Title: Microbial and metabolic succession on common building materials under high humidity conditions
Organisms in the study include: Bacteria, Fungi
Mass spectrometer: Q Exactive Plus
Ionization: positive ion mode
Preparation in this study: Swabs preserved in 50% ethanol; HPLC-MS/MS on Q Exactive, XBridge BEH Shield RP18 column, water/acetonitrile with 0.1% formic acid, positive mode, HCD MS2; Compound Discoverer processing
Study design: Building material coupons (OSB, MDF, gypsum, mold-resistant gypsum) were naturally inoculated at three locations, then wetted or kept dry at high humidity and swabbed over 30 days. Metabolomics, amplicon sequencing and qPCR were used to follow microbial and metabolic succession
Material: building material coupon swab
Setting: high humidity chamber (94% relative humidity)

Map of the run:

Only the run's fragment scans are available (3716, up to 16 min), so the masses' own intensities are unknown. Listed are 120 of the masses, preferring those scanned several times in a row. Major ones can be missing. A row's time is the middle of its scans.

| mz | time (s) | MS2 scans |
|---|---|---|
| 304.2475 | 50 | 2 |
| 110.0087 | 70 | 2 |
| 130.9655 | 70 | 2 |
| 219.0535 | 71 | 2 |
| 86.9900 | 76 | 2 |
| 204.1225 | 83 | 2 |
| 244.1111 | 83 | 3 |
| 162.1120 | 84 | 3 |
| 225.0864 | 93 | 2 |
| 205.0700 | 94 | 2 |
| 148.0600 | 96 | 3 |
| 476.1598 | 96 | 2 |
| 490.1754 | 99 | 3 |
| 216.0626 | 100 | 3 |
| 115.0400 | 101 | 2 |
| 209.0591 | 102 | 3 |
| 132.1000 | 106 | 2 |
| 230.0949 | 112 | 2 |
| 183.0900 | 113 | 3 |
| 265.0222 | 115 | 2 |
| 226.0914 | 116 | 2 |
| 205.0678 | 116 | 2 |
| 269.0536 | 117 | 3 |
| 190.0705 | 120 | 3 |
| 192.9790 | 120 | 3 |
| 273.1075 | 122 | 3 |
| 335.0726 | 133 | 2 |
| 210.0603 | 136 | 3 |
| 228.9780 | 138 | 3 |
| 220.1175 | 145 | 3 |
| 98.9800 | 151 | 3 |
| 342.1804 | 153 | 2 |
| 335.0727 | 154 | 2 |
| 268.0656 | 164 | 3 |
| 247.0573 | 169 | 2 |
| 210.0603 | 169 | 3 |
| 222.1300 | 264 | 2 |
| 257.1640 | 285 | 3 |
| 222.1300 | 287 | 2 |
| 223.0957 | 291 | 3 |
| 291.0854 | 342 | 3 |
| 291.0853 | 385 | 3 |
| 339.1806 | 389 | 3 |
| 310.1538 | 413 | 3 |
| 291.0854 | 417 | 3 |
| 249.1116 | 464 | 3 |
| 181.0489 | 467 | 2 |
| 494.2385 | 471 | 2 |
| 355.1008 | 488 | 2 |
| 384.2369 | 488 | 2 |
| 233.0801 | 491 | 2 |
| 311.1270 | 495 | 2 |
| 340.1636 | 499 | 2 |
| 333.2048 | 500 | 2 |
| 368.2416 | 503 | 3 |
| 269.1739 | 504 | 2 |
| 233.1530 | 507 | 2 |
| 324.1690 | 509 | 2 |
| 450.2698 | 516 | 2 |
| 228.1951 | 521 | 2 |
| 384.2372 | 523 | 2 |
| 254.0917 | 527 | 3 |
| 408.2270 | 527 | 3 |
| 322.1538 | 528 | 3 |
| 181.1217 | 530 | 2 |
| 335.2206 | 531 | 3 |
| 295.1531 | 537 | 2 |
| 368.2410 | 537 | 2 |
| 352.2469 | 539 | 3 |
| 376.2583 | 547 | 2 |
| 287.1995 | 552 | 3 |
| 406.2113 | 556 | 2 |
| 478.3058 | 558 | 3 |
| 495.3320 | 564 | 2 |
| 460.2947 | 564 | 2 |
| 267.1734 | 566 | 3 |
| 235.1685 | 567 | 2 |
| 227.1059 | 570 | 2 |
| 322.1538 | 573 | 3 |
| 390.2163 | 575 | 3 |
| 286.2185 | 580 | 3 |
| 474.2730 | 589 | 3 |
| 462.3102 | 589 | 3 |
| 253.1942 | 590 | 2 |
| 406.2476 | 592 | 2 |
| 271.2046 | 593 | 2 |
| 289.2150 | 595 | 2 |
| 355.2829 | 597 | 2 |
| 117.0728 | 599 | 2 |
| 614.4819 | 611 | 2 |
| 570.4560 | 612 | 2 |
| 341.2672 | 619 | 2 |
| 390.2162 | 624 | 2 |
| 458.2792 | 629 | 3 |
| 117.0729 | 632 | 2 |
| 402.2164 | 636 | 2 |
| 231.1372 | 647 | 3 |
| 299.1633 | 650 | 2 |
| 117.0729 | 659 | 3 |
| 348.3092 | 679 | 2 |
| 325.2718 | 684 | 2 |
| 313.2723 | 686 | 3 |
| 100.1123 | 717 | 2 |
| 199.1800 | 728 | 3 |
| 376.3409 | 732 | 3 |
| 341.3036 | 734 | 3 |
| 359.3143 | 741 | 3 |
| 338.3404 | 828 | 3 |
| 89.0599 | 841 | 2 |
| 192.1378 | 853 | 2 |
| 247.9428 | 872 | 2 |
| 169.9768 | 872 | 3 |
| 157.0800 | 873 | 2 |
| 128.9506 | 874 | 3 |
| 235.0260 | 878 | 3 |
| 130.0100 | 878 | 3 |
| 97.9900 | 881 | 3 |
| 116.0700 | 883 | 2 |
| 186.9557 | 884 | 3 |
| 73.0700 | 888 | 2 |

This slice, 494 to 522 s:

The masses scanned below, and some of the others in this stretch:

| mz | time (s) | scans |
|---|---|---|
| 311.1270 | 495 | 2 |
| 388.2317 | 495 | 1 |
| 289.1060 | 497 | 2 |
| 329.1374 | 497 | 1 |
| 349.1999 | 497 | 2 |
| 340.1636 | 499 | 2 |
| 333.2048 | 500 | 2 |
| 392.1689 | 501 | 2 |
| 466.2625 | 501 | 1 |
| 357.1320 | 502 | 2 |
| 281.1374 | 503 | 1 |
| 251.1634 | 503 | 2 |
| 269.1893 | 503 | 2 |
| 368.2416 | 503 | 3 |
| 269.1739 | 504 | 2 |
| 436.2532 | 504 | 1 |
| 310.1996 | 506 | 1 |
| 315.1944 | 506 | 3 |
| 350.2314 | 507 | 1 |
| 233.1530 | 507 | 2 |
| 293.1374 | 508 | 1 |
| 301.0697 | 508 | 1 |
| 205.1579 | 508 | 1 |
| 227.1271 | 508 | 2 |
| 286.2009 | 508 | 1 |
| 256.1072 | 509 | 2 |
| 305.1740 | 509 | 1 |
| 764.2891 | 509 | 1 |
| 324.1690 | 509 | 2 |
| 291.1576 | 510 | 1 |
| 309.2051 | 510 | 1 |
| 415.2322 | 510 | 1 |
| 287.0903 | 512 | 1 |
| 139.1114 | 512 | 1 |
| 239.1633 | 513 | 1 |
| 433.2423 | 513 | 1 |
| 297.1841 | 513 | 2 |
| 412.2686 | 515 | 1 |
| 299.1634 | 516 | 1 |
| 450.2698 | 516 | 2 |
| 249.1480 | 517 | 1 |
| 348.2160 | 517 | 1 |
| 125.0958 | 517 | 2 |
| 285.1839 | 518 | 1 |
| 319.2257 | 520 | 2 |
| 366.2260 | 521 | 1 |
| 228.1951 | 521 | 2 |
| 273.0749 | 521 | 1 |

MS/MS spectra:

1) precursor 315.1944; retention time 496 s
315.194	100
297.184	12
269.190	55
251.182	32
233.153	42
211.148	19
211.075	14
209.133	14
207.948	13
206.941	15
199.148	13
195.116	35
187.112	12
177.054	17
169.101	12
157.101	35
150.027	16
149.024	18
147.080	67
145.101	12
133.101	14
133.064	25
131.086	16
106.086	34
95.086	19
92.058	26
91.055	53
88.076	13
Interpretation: Composition C20H27O3+; not identified further. Estimated probability 0.99.
Structure candidates for C20H28O4 [M+H-H2O]+, most likely first: CC(C)(O)c1ccc2c(c1)C(O)CC1C(C)(C(=O)O)CCCC21C: 0.16; CC(C)c1ccc2c(c1)C(OO)CC1C(C)(C(=O)O)CCCC21C: 0.07; CC(C)(O)c1ccc2c(c1)CCC1C(C)(C(=O)O)CCC(O)C21C: 0.04; other: 0.73
Peak formulas, by exact mass: 91.055 C7H7+; 95.086 C7H11+; 131.086 C10H11+; 133.064 C9H9O+; 133.101 C10H13+; 145.101 C11H13+; 147.080 C10H11O+; 149.024 C8H5O3+; 157.101 C12H13+; 169.101 C13H13+; 177.054 C10H9O3+; 187.112 C13H15O+; 195.116 C15H15+; 199.148 C15H19+; 209.133 C16H17+; 211.148 C16H19+; 233.153 C15H21O2+ loss of C5H6O; 269.190 C19H25O+ loss of CH2O2; 297.184 C20H25O2+ loss of H2O; 315.194 C20H27O3+ precursor

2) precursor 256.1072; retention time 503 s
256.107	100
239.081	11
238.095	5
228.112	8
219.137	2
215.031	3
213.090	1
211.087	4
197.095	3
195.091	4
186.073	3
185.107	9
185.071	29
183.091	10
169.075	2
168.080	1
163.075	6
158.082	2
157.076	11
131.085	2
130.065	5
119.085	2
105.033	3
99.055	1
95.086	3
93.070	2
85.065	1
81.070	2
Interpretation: Composition C14H14N3O2+; not identified further. Estimated probability 1.00.
Peak formulas, by exact mass: 81.070 C6H9+; 93.070 C7H9+; 105.033 C7H5O+; 119.085 C9H11+; 130.065 C9H8N+; 131.085 C10H11+; 157.076 C10H9N2+ loss of C4H5NO2; 163.075 C10H11O2+ loss of C4H3N3; 168.080 C12H10N+ loss of C2H4N2O2; 169.075 C11H9N2+ loss of C3H5NO2; 183.091 C12H11N2+ loss of C2H3NO2; 185.071 C11H9N2O+ loss of C3H5NO; 185.107 C12H13N2+ loss of C2HNO2; 195.091 C13H11N2+ loss of CH3NO2; 211.087 C13H11N2O+ loss of CH3NO; 228.112 C13H14N3O+ loss of CO; 239.081 C14H11N2O2+ loss of NH3; 256.107 C14H14N3O2+ precursor

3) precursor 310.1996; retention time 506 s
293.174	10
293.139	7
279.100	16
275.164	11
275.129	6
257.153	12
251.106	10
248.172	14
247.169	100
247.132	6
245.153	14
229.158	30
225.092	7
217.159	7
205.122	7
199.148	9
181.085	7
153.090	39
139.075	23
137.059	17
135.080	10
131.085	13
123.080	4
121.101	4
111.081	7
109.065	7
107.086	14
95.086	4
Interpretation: Likely formula C17H24O4 ([M+NH4]+, ion C17H28NO4+). Estimated probability 0.93.
Peak formulas, by exact mass: 95.086 C7H11+; 107.086 C8H11+; 109.065 C7H9O+; 111.081 C7H11O+; 123.080 C8H11O+; 131.085 C10H11+; 135.080 C9H11O+; 137.059 C8H9O2+; 139.075 C8H11O2+; 153.090 C9H13O2+; 199.148 C15H19+; 205.122 C13H17O2+; 217.159 C15H21O+ loss of C2H7NO3; 229.158 C16H21O+; 245.153 C16H21O2+; 247.132 C15H19O3+; 247.169 C16H23O2+ loss of CH5NO2; 257.153 C17H21O2+ loss of 2 H2O + NH3; 275.164 C17H23O3+ loss of H2O + NH3; 293.174 C17H25O4+ loss of NH3

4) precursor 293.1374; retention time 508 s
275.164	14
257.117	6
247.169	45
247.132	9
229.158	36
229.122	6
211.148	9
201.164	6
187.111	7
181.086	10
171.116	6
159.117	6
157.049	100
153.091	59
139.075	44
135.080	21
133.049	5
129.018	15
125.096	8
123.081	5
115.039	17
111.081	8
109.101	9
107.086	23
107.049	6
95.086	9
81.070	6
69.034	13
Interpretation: Composition C16H21O5+; not identified further. Estimated probability 0.94.
Peak formulas, by exact mass: 69.034 C4H5O+; 81.070 C6H9+; 95.086 C7H11+; 107.049 C7H7O+; 107.086 C8H11+; 109.101 C8H13+; 111.081 C7H11O+; 115.039 C5H7O3+; 123.081 C8H11O+; 125.096 C8H13O+; 129.018 C5H5O4+; 133.049 C5H9O4+; 135.080 C9H11O+; 139.075 C8H11O2+; 153.091 C9H13O2+; 157.049 C7H9O4+; 159.117 C12H15+; 171.116 C13H15+; 181.086 C10H13O3+; 187.111 C13H15O+; 229.122 C15H17O2+ loss of CH2O2 + H2O; 247.132 C15H19O3+ loss of CH2O2; 257.117 C16H17O3+ loss of 2 H2O

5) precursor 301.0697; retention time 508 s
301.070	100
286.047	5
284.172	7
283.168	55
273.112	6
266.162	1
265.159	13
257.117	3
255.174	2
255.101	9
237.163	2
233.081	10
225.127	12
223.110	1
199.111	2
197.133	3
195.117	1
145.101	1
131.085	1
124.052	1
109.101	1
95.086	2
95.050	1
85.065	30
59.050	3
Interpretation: Composition C16H13O6+; not identified further. This scan alone may not settle the call.

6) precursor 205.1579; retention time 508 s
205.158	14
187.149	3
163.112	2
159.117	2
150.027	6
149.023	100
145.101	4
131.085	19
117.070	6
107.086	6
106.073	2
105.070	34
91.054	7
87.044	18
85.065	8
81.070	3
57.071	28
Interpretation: Composition C14H21O+; not identified further. Some main peaks are unassigned, so the spectrum may be mixed.

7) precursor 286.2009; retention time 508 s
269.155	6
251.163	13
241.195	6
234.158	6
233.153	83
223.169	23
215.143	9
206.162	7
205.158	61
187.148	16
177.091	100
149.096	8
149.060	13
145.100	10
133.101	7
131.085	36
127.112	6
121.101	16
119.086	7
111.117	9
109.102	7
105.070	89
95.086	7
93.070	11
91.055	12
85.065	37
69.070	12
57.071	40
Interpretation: Likely formula C15H24O4 ([M+NH4]+, ion C15H28NO4+). Estimated probability 1.00. Class: Prenol lipids.
Peak formulas, by exact mass: 57.071 C4H9+; 69.070 C5H9+; 85.065 C5H9O+; 91.055 C7H7+; 93.070 C7H9+; 95.086 C7H11+; 105.070 C8H9+; 109.102 C8H13+; 111.117 C8H15+; 119.086 C9H11+; 121.101 C9H13+; 127.112 C8H15O+; 131.085 C10H11+; 133.101 C10H13+; 145.100 C11H13+; 149.060 C9H9O2+; 149.096 C10H13O+; 187.148 C14H19+; 205.158 C14H21O+; 215.143 C15H19O+; 223.169 C14H23O2+ loss of CH5NO2; 233.153 C15H21O2+ loss of 2 H2O + NH3; 251.163 C15H23O3+ loss of H2O + NH3

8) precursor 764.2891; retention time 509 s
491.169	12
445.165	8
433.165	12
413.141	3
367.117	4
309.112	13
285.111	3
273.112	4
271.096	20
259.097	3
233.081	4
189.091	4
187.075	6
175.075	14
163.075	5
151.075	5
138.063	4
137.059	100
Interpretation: Tentatively COc1cc(CC2COC(=O)C2(O)Cc2cc(OC)c(O)c(-c3cc(CC4COC(=O)C4(O)Cc4ccc(O)c(OC)c4)cc(OC)c3O)c2)ccc1O or a related isomer (C40H42O14, [M+NH4]+). Estimated probability 0.51. Class: Furanoid lignans.
Peak formulas, by exact mass: 137.059 C8H9O2+; 151.075 C9H11O2+; 163.075 C10H11O2+; 175.075 C11H11O2+; 187.075 C12H11O2+; 233.081 C13H13O4+; 271.096 C16H15O4+; 273.112 C16H17O4+; 309.112 C19H17O4+; 433.165 C26H25O6+; 445.165 C27H25O6+; 491.169 C28H27O8+

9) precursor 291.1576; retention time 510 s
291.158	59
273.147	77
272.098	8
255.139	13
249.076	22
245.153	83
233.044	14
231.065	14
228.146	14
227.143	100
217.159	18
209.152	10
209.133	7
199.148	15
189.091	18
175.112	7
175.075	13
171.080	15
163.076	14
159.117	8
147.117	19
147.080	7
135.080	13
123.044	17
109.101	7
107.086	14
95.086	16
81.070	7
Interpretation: Likely formula C17H22O4 ([M+H]+, ion C17H23O4+). Estimated probability 0.95.
Structure candidates for C17H22O4 [M+H]+, most likely first: CC1(C(=O)O)CCCC2(C)C3CCC(=O)C=C3C(=O)CC12: 0.37; other: 0.63
Peak formulas, by exact mass: 81.070 C6H9+; 95.086 C7H11+; 107.086 C8H11+; 109.101 C8H13+; 123.044 C7H7O2+; 135.080 C9H11O+; 147.080 C10H11O+; 147.117 C11H15+; 159.117 C12H15+; 163.076 C10H11O2+; 171.080 C12H11O+; 175.075 C11H11O2+; 175.112 C12H15O+; 189.091 C12H13O2+; 199.148 C15H19+ loss of C2H4O4; 209.133 C16H17+; 217.159 C15H21O+ loss of C2H2O3; 227.143 C16H19O+ loss of CH2O2 + H2O; 245.153 C16H21O2+ loss of CH2O2; 255.139 C17H19O2+ loss of 2 H2O; 273.147 C17H21O3+ loss of H2O; 291.158 C17H23O4+ precursor

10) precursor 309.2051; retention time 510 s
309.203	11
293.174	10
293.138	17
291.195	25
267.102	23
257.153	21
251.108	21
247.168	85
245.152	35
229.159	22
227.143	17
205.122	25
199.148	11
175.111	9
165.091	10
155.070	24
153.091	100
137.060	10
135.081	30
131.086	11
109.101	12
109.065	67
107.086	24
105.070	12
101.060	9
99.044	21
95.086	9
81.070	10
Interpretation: Composition C18H29O4+; not identified further. Estimated probability 0.93.
Peak formulas, by exact mass: 81.070 C6H9+; 95.086 C7H11+; 99.044 C5H7O2+; 101.060 C5H9O2+; 105.070 C8H9+; 107.086 C8H11+; 109.065 C7H9O+; 109.101 C8H13+; 131.086 C10H11+; 135.081 C9H11O+; 137.060 C8H9O2+; 153.091 C9H13O2+; 155.070 C8H11O3+; 165.091 C10H13O2+; 175.111 C12H15O+; 199.148 C15H19+; 205.122 C13H17O2+; 227.143 C16H19O+; 229.159 C16H21O+; 247.168 C16H23O2+ loss of C2H6O2; 257.153 C17H21O2+; 291.195 C18H27O3+ loss of H2O; 293.174 C17H25O4+ loss of CH4; 309.203 C18H29O4+ precursor

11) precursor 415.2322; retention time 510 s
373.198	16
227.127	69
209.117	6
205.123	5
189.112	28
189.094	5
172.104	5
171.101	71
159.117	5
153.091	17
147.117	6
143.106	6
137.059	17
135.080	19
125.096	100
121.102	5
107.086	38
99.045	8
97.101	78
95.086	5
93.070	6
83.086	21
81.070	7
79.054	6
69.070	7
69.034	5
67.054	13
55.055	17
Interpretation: Composition C21H35O8+; not identified further. Estimated probability 0.96.
Peak formulas, by exact mass: 55.055 C4H7+; 67.054 C5H7+; 69.034 C4H5O+; 69.070 C5H9+; 79.054 C6H7+; 81.070 C6H9+; 83.086 C6H11+; 93.070 C7H9+; 95.086 C7H11+; 97.101 C7H13+; 99.045 C5H7O2+; 107.086 C8H11+; 121.102 C9H13+; 125.096 C8H13O+; 135.080 C9H11O+; 137.059 C8H9O2+; 143.106 C8H15O2+; 147.117 C11H15+; 153.091 C9H13O2+; 159.117 C12H15+; 171.101 C9H15O3+; 189.112 C9H17O4+; 205.123 C13H17O2+; 209.117 C12H17O3+; 227.127 C12H19O4+

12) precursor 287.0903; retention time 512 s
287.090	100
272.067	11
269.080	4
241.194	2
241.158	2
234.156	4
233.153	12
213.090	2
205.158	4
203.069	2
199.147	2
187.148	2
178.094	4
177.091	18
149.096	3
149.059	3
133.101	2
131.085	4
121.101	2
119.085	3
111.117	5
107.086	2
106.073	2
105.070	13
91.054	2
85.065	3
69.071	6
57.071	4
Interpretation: Likely formula C16H14O5 ([M+H]+, ion C16H15O5+).

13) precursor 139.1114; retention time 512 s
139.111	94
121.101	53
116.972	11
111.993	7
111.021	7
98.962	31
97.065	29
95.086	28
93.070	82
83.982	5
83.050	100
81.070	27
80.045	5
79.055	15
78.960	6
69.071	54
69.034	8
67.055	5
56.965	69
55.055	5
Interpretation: Composition C9H15O+; not identified further. Estimated probability 1.00.
Structure candidates for C9H14O [M+H]+, most likely first: 2,4-Nonadienal, CCCCC=CC=CC=O: 0.14; Isophorone, CC1=CC(=O)CC(C)(C)C1: 0.10; CC(C)C1C=CC(=O)CC1: 0.04; other: 0.72
Peak formulas, by exact mass: 55.055 C4H7+ loss of C5H8O; 67.055 C5H7+ loss of C4H8O; 69.034 C4H5O+ loss of C5H10; 69.071 C5H9+ loss of C4H6O; 79.055 C6H7+ loss of C3H8O; 81.070 C6H9+ loss of C3H6O; 83.050 C5H7O+ loss of C4H8; 93.070 C7H9+ loss of C2H6O; 95.086 C7H11+ loss of C2H4O; 97.065 C6H9O+ loss of C3H6; 121.101 C9H13+ loss of H2O; 139.111 C9H15O+ precursor

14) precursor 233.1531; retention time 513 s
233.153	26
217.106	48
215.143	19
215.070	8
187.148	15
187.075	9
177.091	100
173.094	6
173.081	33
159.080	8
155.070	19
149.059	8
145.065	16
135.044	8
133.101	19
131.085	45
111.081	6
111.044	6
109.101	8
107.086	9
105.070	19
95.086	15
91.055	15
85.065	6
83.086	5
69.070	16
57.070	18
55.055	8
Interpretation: Appears at about the same time as scan 7, and the two masses fit one molecule, C15H24O4, as [M+NH4]+ there and [M+H-2H2O]+ here. So this ion is probably C15H21O2+.
Peak formulas, by exact mass: 55.055 C4H7+; 57.070 C4H9+; 69.070 C5H9+; 83.086 C6H11+; 85.065 C5H9O+; 91.055 C7H7+; 95.086 C7H11+; 105.070 C8H9+; 107.086 C8H11+; 109.101 C8H13+; 111.044 C6H7O2+; 111.081 C7H11O+; 131.085 C10H11+; 133.101 C10H13+; 135.044 C8H7O2+ loss of C7H14; 145.065 C10H9O+ loss of C5H12O; 149.059 C9H9O2+ loss of C6H12; 159.080 C11H11O+ loss of C4H10O; 177.091 C11H13O2+ loss of C4H8; 187.148 C14H19+ loss of CH2O2; 215.143 C15H19O+ loss of H2O; 233.153 C15H21O2+ precursor

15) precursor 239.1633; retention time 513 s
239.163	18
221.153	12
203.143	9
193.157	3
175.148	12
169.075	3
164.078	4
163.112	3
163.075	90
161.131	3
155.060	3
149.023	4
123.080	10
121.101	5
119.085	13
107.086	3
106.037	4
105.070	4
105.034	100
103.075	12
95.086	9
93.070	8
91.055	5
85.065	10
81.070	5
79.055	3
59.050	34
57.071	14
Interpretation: Composition C14H23O3+; not identified further. Estimated probability 0.96.
Peak formulas, by exact mass: 57.071 C4H9+; 59.050 C3H7O+; 81.070 C6H9+; 85.065 C5H9O+; 91.055 C7H7+; 93.070 C7H9+; 95.086 C7H11+; 103.075 C5H11O2+; 105.034 C7H5O+; 119.085 C9H11+; 121.101 C9H13+; 123.080 C8H11O+; 175.148 C13H19+ loss of CH2O2 + H2O; 203.143 C14H19O+ loss of 2 H2O; 221.153 C14H21O2+ loss of H2O; 239.163 C14H23O3+ precursor

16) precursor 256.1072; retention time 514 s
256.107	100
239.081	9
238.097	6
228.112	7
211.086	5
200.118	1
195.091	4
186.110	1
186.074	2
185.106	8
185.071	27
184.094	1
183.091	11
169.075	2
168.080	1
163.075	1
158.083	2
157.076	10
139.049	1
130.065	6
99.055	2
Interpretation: Composition C14H14N3O2+; not identified further. Estimated probability 1.00.
Peak formulas, by exact mass: 99.055 C4H7N2O+; 130.065 C9H8N+; 157.076 C10H9N2+ loss of C4H5NO2; 168.080 C12H10N+ loss of C2H4N2O2; 169.075 C11H9N2+ loss of C3H5NO2; 183.091 C12H11N2+ loss of C2H3NO2; 185.071 C11H9N2O+ loss of C3H5NO; 185.106 C12H13N2+ loss of C2HNO2; 195.091 C13H11N2+ loss of CH3NO2; 200.118 C12H14N3+ loss of C2O2; 211.086 C13H11N2O+ loss of CH3NO; 228.112 C13H14N3O+ loss of CO; 238.097 C14H12N3O+ loss of H2O; 239.081 C14H11N2O2+ loss of NH3; 256.107 C14H14N3O2+ precursor

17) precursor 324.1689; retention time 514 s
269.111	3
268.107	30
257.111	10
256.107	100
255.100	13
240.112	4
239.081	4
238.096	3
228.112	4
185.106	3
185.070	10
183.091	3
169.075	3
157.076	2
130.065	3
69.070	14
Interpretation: neoechinulin A, C19H21N3O2, [M+H]+, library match (level 2). SMILES C=CC(C)(C)c1[nH]c2ccccc2c1C=C1NC(=O)C(C)NC1=O Could also be C=CC(C)(C)c1[nH]c2ccccc2c1Cc1[nH]c(=O)c(C)nc1O. Compound class: Organic acids and derivatives / Carboxylic acids and derivatives.
Peak formulas, by exact mass: 69.070 C5H9+; 130.065 C9H8N+; 157.076 C10H9N2+; 169.075 C11H9N2+; 183.091 C12H11N2+; 185.070 C11H9N2O+; 185.106 C12H13N2+; 228.112 C13H14N3O+ loss of C6H8O; 238.096 C14H12N3O+ loss of C5H10O; 239.081 C14H11N2O2+ loss of C5H11N; 240.112 C14H14N3O+ loss of C5H8O; 255.100 C14H13N3O2+•; 256.107 C14H14N3O2+ loss of C5H8; 268.107 C15H14N3O2+ loss of C4H8

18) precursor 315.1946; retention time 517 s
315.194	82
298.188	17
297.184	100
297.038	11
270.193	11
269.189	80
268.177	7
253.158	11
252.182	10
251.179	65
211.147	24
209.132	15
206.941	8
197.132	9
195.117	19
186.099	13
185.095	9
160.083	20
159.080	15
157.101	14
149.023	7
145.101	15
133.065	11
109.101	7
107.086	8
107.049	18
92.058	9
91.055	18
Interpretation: Composition C20H27O3+; not identified further. Estimated probability 1.00. Class: Prenol lipids.
Peak formulas, by exact mass: 91.055 C7H7+; 107.049 C7H7O+; 107.086 C8H11+; 109.101 C8H13+; 133.065 C9H9O+; 145.101 C11H13+; 149.023 C8H5O3+; 157.101 C12H13+; 159.080 C11H11O+; 185.095 C13H13O+; 195.117 C15H15+; 197.132 C15H17+; 209.132 C16H17+; 211.147 C16H19+; 251.179 C19H23+ loss of CH2O2 + H2O; 253.158 C18H21O+ loss of C2H6O2; 269.189 C19H25O+ loss of CH2O2; 297.184 C20H25O2+ loss of H2O; 315.194 C20H27O3+ precursor

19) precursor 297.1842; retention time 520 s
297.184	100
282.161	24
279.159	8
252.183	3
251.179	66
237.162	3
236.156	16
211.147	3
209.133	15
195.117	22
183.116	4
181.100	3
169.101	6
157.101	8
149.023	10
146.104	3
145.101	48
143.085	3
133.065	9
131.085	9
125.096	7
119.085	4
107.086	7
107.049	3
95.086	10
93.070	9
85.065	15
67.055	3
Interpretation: Composition C20H25O2+; not identified further. Estimated probability 1.00. Class: Prenol lipids.
Peak formulas, by exact mass: 67.055 C5H7+; 85.065 C5H9O+; 93.070 C7H9+; 95.086 C7H11+; 107.086 C8H11+; 119.085 C9H11+; 125.096 C8H13O+; 131.085 C10H11+; 133.065 C9H9O+; 143.085 C11H11+; 145.101 C11H13+; 157.101 C12H13+; 169.101 C13H13+; 181.100 C14H13+; 183.116 C14H15+; 195.117 C15H15+; 209.133 C16H17+ loss of C4H8O2; 211.147 C16H19+ loss of C4H6O2; 236.156 C18H20+•; 237.162 C18H21+ loss of C2H4O2; 251.179 C19H23+ loss of CH2O2; 282.161 C19H22O2+•; 297.184 C20H25O2+ precursor

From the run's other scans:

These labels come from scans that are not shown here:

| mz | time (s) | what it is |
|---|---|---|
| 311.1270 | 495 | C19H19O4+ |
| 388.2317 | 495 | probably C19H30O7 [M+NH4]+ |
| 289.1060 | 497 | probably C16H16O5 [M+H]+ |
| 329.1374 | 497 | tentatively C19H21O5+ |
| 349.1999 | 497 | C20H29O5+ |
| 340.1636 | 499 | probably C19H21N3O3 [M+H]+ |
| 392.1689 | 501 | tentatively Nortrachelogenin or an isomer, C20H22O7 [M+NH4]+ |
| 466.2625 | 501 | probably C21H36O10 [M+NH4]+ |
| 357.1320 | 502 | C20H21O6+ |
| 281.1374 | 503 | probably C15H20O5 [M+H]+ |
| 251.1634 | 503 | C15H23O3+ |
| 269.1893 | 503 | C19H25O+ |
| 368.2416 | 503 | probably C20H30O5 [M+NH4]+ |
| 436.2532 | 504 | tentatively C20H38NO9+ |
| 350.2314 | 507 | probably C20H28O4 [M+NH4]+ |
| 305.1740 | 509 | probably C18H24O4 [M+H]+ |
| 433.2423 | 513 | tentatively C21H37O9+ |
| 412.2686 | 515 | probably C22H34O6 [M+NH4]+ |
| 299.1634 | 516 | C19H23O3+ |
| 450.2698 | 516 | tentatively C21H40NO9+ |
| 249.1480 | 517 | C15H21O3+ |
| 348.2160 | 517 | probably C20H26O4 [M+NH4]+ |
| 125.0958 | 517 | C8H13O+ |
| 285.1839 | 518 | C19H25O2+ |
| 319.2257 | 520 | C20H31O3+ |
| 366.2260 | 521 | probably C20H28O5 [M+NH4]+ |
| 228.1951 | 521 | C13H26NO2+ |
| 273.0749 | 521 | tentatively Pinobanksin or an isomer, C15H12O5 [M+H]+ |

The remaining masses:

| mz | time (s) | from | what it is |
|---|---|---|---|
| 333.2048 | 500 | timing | probably [M+H-H2O]+ of the molecule that gives 368.2416 (C20H30O5) |
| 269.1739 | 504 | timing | probably [M+H]+ of the molecule that gives 286.2009 (C15H24O4) |
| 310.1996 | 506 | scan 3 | probably C17H24O4 [M+NH4]+ |
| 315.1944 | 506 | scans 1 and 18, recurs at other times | C20H27O3+ (perhaps background, or a peak's tail) |
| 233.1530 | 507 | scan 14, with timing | probably [M+H-2H2O]+ of the molecule that gives 286.2009 (C15H24O4) |
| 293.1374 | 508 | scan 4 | C16H21O5+ |
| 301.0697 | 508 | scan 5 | probably C16H13O6+ |
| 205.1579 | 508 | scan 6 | probably C14H21O+ (the spectrum may be mixed) |
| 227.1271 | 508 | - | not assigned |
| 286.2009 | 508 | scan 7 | probably C15H24O4 [M+NH4]+ |
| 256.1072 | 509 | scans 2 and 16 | C14H14N3O2+ |
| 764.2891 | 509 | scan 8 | tentatively COc1cc(CC2COC(=O)C2(O)Cc2cc(OC)c(O)c(-c3cc(CC4COC(=O)C4(O)Cc4ccc(O)c(OC)c4)cc(OC)c3O)c2)ccc1O or an isomer, C40H42O14 [M+NH4]+ |
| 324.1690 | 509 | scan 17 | putatively neoechinulin A or an isomer, C19H21N3O2 [M+H]+ |
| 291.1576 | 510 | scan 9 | probably C17H22O4 [M+H]+ |
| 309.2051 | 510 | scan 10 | C18H29O4+ |
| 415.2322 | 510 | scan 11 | C21H35O8+ |
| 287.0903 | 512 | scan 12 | probably C16H14O5 [M+H]+ |
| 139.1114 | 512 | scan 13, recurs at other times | C9H15O+ (perhaps background, or a peak's tail) |
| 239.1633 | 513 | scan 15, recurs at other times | C14H23O3+ (perhaps background, or a peak's tail) |
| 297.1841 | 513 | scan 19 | C20H25O2+ |

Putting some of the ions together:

- At 503 s, 2 masses probably come from one molecule, C20H30O5: 368.2416 [M+NH4]+ and 333.2048 [M+H-H2O]+.
- At 508 s, 3 masses probably come from one molecule, C15H24O4: 286.2009 [M+NH4]+, 269.1739 [M+H]+ and 233.1530 [M+H-2H2O]+.